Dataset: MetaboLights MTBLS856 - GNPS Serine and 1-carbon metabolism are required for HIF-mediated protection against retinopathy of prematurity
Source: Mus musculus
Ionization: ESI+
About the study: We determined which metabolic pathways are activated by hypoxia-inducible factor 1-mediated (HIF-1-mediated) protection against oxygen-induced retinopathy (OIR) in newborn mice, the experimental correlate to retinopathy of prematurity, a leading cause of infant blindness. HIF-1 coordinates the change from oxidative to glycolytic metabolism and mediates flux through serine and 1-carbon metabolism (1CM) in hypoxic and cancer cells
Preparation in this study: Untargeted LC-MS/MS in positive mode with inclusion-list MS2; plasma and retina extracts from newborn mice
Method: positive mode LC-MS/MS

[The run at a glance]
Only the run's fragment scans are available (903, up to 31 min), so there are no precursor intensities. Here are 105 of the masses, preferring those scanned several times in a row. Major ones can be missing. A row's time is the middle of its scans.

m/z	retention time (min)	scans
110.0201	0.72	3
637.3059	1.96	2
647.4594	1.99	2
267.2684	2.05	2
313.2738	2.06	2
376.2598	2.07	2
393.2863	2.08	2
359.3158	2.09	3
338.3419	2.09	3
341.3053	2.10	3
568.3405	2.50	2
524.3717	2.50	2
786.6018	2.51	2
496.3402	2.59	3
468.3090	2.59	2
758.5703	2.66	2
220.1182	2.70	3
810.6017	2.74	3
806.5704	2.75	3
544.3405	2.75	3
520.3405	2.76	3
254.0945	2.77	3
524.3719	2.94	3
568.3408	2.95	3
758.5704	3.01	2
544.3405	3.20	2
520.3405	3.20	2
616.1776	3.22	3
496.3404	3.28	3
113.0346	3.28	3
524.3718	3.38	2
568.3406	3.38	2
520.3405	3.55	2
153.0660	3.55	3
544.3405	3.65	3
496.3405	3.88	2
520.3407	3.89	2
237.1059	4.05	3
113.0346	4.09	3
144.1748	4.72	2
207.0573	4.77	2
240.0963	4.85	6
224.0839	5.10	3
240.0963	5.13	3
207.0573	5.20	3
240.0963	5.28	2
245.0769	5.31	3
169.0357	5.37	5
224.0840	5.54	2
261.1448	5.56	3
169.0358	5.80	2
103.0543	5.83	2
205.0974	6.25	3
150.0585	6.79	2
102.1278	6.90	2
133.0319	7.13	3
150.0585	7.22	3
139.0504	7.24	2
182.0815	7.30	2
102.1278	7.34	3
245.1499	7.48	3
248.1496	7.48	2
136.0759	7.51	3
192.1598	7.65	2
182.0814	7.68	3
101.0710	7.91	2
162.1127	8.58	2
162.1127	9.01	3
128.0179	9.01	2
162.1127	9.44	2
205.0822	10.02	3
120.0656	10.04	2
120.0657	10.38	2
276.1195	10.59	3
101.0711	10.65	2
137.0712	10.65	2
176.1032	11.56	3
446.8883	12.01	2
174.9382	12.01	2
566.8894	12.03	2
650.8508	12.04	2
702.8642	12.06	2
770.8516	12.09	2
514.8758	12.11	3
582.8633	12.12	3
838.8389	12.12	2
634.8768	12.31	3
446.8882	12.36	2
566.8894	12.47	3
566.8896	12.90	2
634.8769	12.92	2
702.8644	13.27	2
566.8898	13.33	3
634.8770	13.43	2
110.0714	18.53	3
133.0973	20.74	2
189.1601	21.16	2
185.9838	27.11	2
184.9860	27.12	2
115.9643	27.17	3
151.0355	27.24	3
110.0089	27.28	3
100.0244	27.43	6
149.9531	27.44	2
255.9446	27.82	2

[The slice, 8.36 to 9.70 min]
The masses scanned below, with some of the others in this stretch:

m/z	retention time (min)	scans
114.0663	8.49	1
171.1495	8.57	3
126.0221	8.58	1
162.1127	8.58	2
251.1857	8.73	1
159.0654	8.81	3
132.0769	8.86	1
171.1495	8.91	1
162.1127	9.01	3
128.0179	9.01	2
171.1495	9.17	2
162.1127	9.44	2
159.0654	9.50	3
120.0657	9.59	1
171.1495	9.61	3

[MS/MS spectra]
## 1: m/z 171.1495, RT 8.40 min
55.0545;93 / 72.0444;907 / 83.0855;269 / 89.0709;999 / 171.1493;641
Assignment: Ion C9H19N2O+, likely [M+H]+ of C9H18N2O; structure open. Estimated probability 0.90.
Fragment ions:
55.0545 C4H7+
72.0444 C3H6NO+ (loss of C6H13N)
83.0855 C6H11+ (loss of C3H8N2O)
89.0709 C3H9N2O+ (loss of C6H10)
171.1493 C9H19N2O+ precursor
Chance of each structure for C9H18N2O [M+H]+:
3-Cyclohexyl-1,1-dimethylurea, CN(C)C(=O)NC1CCCCC1, p=28%
other, p=72%

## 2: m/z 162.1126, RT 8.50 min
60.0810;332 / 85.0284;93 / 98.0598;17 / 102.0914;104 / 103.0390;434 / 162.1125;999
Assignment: Composition C7H16NO3+; not identified further. Estimated probability 1.00.
Fragment ions:
60.0810 C3H10N+
85.0284 C4H5O2+
102.0914 C5H12NO+ (loss of C2H4O2)
103.0390 C4H7O3+ (loss of C3H9N)
162.1125 C7H16NO3+ precursor

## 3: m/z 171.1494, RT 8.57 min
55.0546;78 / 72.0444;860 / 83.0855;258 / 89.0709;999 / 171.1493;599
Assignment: Ion C9H19N2O+, likely [M+H]+ of C9H18N2O; structure open. Estimated probability 0.91.
Fragment ions:
55.0546 C4H7+
72.0444 C3H6NO+ (loss of C6H13N)
83.0855 C6H11+ (loss of C3H8N2O)
89.0709 C3H9N2O+ (loss of C6H10)
171.1493 C9H19N2O+ precursor
Chance of each structure for C9H18N2O [M+H]+:
3-Cyclohexyl-1,1-dimethylurea, CN(C)C(=O)NC1CCCCC1, p=28%
other, p=72%

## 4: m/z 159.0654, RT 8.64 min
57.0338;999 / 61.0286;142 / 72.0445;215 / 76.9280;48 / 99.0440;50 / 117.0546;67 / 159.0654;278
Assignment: Composition C7H11O4+; not identified further. Estimated probability 1.00.
Fragment ions:
57.0338 C3H5O+
61.0286 C2H5O2+ (loss of C5H6O2)
99.0440 C5H7O2+ (loss of C2H4O2)
117.0546 C5H9O3+ (loss of C2H2O)
159.0654 C7H11O4+ precursor

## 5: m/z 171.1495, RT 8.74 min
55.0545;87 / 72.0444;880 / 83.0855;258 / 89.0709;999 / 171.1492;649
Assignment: Ion C9H19N2O+, likely [M+H]+ of C9H18N2O; structure open. Estimated probability 0.90.
Fragment ions:
55.0545 C4H7+
72.0444 C3H6NO+ (loss of C6H13N)
83.0855 C6H11+ (loss of C3H8N2O)
89.0709 C3H9N2O+ (loss of C6H10)
171.1492 C9H19N2O+ precursor
Chance of each structure for C9H18N2O [M+H]+:
3-Cyclohexyl-1,1-dimethylurea, CN(C)C(=O)NC1CCCCC1, p=28%
other, p=72%

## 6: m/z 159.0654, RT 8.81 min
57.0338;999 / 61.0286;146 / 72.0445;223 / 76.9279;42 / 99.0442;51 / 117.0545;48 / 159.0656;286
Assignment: Composition C7H11O4+; not identified further. Estimated probability 1.00.
Fragment ions:
57.0338 C3H5O+
61.0286 C2H5O2+ (loss of C5H6O2)
99.0442 C5H7O2+ (loss of C2H4O2)
117.0545 C5H9O3+ (loss of C2H2O)
159.0656 C7H11O4+ precursor

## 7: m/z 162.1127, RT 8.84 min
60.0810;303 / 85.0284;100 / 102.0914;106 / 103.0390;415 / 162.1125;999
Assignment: Composition C7H16NO3+; not identified further. Estimated probability 1.00.
Fragment ions:
60.0810 C3H10N+
85.0284 C4H5O2+
102.0914 C5H12NO+ (loss of C2H4O2)
103.0390 C4H7O3+ (loss of C3H9N)
162.1125 C7H16NO3+ precursor

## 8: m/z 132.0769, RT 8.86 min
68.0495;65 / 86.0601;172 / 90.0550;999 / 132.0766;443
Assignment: [M+H]+ of C4H9N3O2; probably Creatine, CN(CC(=O)O)C(=N)N or a near isomer. Estimated probability 0.77. Class: Carboxylic acids and derivatives.
Fragment ions:
90.0550 C3H8NO2+ (loss of CH2N2)
132.0766 C4H10N3O2+ precursor
Chance of each structure for C4H9N3O2 [M+H]+:
Creatine, CN(CC(=O)O)C(=N)N, p=45%
other, p=55%

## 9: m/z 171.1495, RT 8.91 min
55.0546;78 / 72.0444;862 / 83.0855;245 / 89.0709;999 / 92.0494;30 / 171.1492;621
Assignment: Ion C9H19N2O+, likely [M+H]+ of C9H18N2O; structure open. Estimated probability 0.90.
Fragment ions:
55.0546 C4H7+
72.0444 C3H6NO+ (loss of C6H13N)
83.0855 C6H11+ (loss of C3H8N2O)
89.0709 C3H9N2O+ (loss of C6H10)
171.1492 C9H19N2O+ precursor
Chance of each structure for C9H18N2O [M+H]+:
3-Cyclohexyl-1,1-dimethylurea, CN(C)C(=O)NC1CCCCC1, p=28%
other, p=72%

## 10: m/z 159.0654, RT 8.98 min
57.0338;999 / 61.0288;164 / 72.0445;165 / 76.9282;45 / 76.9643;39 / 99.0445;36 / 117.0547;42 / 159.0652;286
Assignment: Composition C7H11O4+; not identified further. Estimated probability 1.00.
Fragment ions:
57.0338 C3H5O+
61.0288 C2H5O2+ (loss of C5H6O2)
117.0547 C5H9O3+ (loss of C2H2O)
159.0652 C7H11O4+ precursor

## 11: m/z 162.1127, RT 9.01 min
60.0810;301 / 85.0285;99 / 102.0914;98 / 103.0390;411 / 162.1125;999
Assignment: Composition C7H16NO3+; not identified further. Estimated probability 1.00.
Fragment ions:
60.0810 C3H10N+
85.0285 C4H5O2+
102.0914 C5H12NO+ (loss of C2H4O2)
103.0390 C4H7O3+ (loss of C3H9N)
162.1125 C7H16NO3+ precursor

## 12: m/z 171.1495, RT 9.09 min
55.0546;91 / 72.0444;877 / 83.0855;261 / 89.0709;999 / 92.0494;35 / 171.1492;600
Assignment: Ion C9H19N2O+, likely [M+H]+ of C9H18N2O; structure open. Estimated probability 0.90.
Fragment ions:
55.0546 C4H7+
72.0444 C3H6NO+ (loss of C6H13N)
83.0855 C6H11+ (loss of C3H8N2O)
89.0709 C3H9N2O+ (loss of C6H10)
171.1492 C9H19N2O+ precursor
Chance of each structure for C9H18N2O [M+H]+:
3-Cyclohexyl-1,1-dimethylurea, CN(C)C(=O)NC1CCCCC1, p=28%
other, p=72%

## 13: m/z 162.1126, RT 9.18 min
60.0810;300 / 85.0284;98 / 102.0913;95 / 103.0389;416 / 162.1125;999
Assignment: Composition C7H16NO3+; not identified further. Estimated probability 1.00.
Fragment ions:
60.0810 C3H10N+
85.0284 C4H5O2+
102.0913 C5H12NO+ (loss of C2H4O2)
103.0389 C4H7O3+ (loss of C3H9N)
162.1125 C7H16NO3+ precursor

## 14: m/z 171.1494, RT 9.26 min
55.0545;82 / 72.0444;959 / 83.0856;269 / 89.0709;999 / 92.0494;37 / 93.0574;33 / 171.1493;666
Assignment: Ion C9H19N2O+, likely [M+H]+ of C9H18N2O; structure open. Estimated probability 0.90.
Fragment ions:
55.0545 C4H7+
72.0444 C3H6NO+ (loss of C6H13N)
83.0856 C6H11+ (loss of C3H8N2O)
89.0709 C3H9N2O+ (loss of C6H10)
171.1493 C9H19N2O+ precursor
Chance of each structure for C9H18N2O [M+H]+:
3-Cyclohexyl-1,1-dimethylurea, CN(C)C(=O)NC1CCCCC1, p=28%
other, p=72%

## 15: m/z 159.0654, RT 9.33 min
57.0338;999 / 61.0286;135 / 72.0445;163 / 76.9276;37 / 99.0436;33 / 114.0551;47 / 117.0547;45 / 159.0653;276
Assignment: Composition C7H11O4+; not identified further. Estimated probability 1.00.
Fragment ions:
57.0338 C3H5O+
61.0286 C2H5O2+ (loss of C5H6O2)
117.0547 C5H9O3+ (loss of C2H2O)
159.0653 C7H11O4+ precursor

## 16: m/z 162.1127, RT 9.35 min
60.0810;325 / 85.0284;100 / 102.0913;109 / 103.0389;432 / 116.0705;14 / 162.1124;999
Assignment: Composition C7H16NO3+; not identified further. Estimated probability 1.00.
Fragment ions:
60.0810 C3H10N+
85.0284 C4H5O2+
102.0913 C5H12NO+ (loss of C2H4O2)
103.0389 C4H7O3+ (loss of C3H9N)
162.1124 C7H16NO3+ precursor

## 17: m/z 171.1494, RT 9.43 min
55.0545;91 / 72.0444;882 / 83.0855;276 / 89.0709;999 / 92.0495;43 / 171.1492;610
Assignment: Ion C9H19N2O+, likely [M+H]+ of C9H18N2O; structure open. Estimated probability 0.90.
Fragment ions:
55.0545 C4H7+
72.0444 C3H6NO+ (loss of C6H13N)
83.0855 C6H11+ (loss of C3H8N2O)
89.0709 C3H9N2O+ (loss of C6H10)
92.0495 C6H6N+
171.1492 C9H19N2O+ precursor
Chance of each structure for C9H18N2O [M+H]+:
3-Cyclohexyl-1,1-dimethylurea, CN(C)C(=O)NC1CCCCC1, p=28%
other, p=72%

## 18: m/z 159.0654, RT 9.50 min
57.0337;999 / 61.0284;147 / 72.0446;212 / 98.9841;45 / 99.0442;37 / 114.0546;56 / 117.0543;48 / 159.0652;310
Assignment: Composition C7H11O4+; not identified further. Estimated probability 1.00.
Fragment ions:
57.0337 C3H5O+
61.0284 C2H5O2+ (loss of C5H6O2)
117.0543 C5H9O3+ (loss of C2H2O)
159.0652 C7H11O4+ precursor

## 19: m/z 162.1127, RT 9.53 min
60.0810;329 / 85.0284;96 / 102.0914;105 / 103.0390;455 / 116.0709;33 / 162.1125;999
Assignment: Composition C7H16NO3+; not identified further. Estimated probability 1.00.
Fragment ions:
60.0810 C3H10N+
85.0284 C4H5O2+
102.0914 C5H12NO+ (loss of C2H4O2)
103.0390 C4H7O3+ (loss of C3H9N)
116.0709 C5H10NO2+ (loss of C2H6O)
162.1125 C7H16NO3+ precursor

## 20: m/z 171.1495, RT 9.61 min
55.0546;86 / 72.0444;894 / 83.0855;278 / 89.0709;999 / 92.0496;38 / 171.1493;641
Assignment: Ion C9H19N2O+, likely [M+H]+ of C9H18N2O; structure open. Estimated probability 0.90.
Fragment ions:
55.0546 C4H7+
72.0444 C3H6NO+ (loss of C6H13N)
83.0855 C6H11+ (loss of C3H8N2O)
89.0709 C3H9N2O+ (loss of C6H10)
171.1493 C9H19N2O+ precursor
Chance of each structure for C9H18N2O [M+H]+:
3-Cyclohexyl-1,1-dimethylurea, CN(C)C(=O)NC1CCCCC1, p=28%
other, p=72%

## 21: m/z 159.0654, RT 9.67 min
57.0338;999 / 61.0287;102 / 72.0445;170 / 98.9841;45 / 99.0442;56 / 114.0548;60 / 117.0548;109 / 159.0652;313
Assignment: Composition C7H11O4+; not identified further. Estimated probability 1.00.
Fragment ions:
57.0338 C3H5O+
61.0287 C2H5O2+ (loss of C5H6O2)
99.0442 C5H7O2+ (loss of C2H4O2)
117.0548 C5H9O3+ (loss of C2H2O)
159.0652 C7H11O4+ precursor

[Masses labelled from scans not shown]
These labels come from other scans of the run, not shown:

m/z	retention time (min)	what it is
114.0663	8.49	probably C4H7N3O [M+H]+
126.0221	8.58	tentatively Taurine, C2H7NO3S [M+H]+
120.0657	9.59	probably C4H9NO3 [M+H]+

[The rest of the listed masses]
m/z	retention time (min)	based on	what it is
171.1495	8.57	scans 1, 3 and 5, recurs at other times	probably C9H18N2O [M+H]+ (perhaps background, or a peak's tail)
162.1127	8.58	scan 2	C7H16NO3+
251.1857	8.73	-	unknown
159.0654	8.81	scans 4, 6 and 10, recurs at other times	C7H11O4+ (perhaps background, or a peak's tail)
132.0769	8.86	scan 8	likely Creatine or an isomer, C4H9N3O2 [M+H]+
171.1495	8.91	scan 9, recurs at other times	probably C9H18N2O [M+H]+ (perhaps background, or a peak's tail)
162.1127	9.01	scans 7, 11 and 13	C7H16NO3+
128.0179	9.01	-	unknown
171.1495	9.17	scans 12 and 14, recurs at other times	probably C9H18N2O [M+H]+ (perhaps background, or a peak's tail)
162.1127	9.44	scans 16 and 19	C7H16NO3+
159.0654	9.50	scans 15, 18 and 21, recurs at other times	C7H11O4+ (perhaps background, or a peak's tail)
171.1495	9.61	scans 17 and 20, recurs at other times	probably C9H18N2O [M+H]+ (perhaps background, or a peak's tail)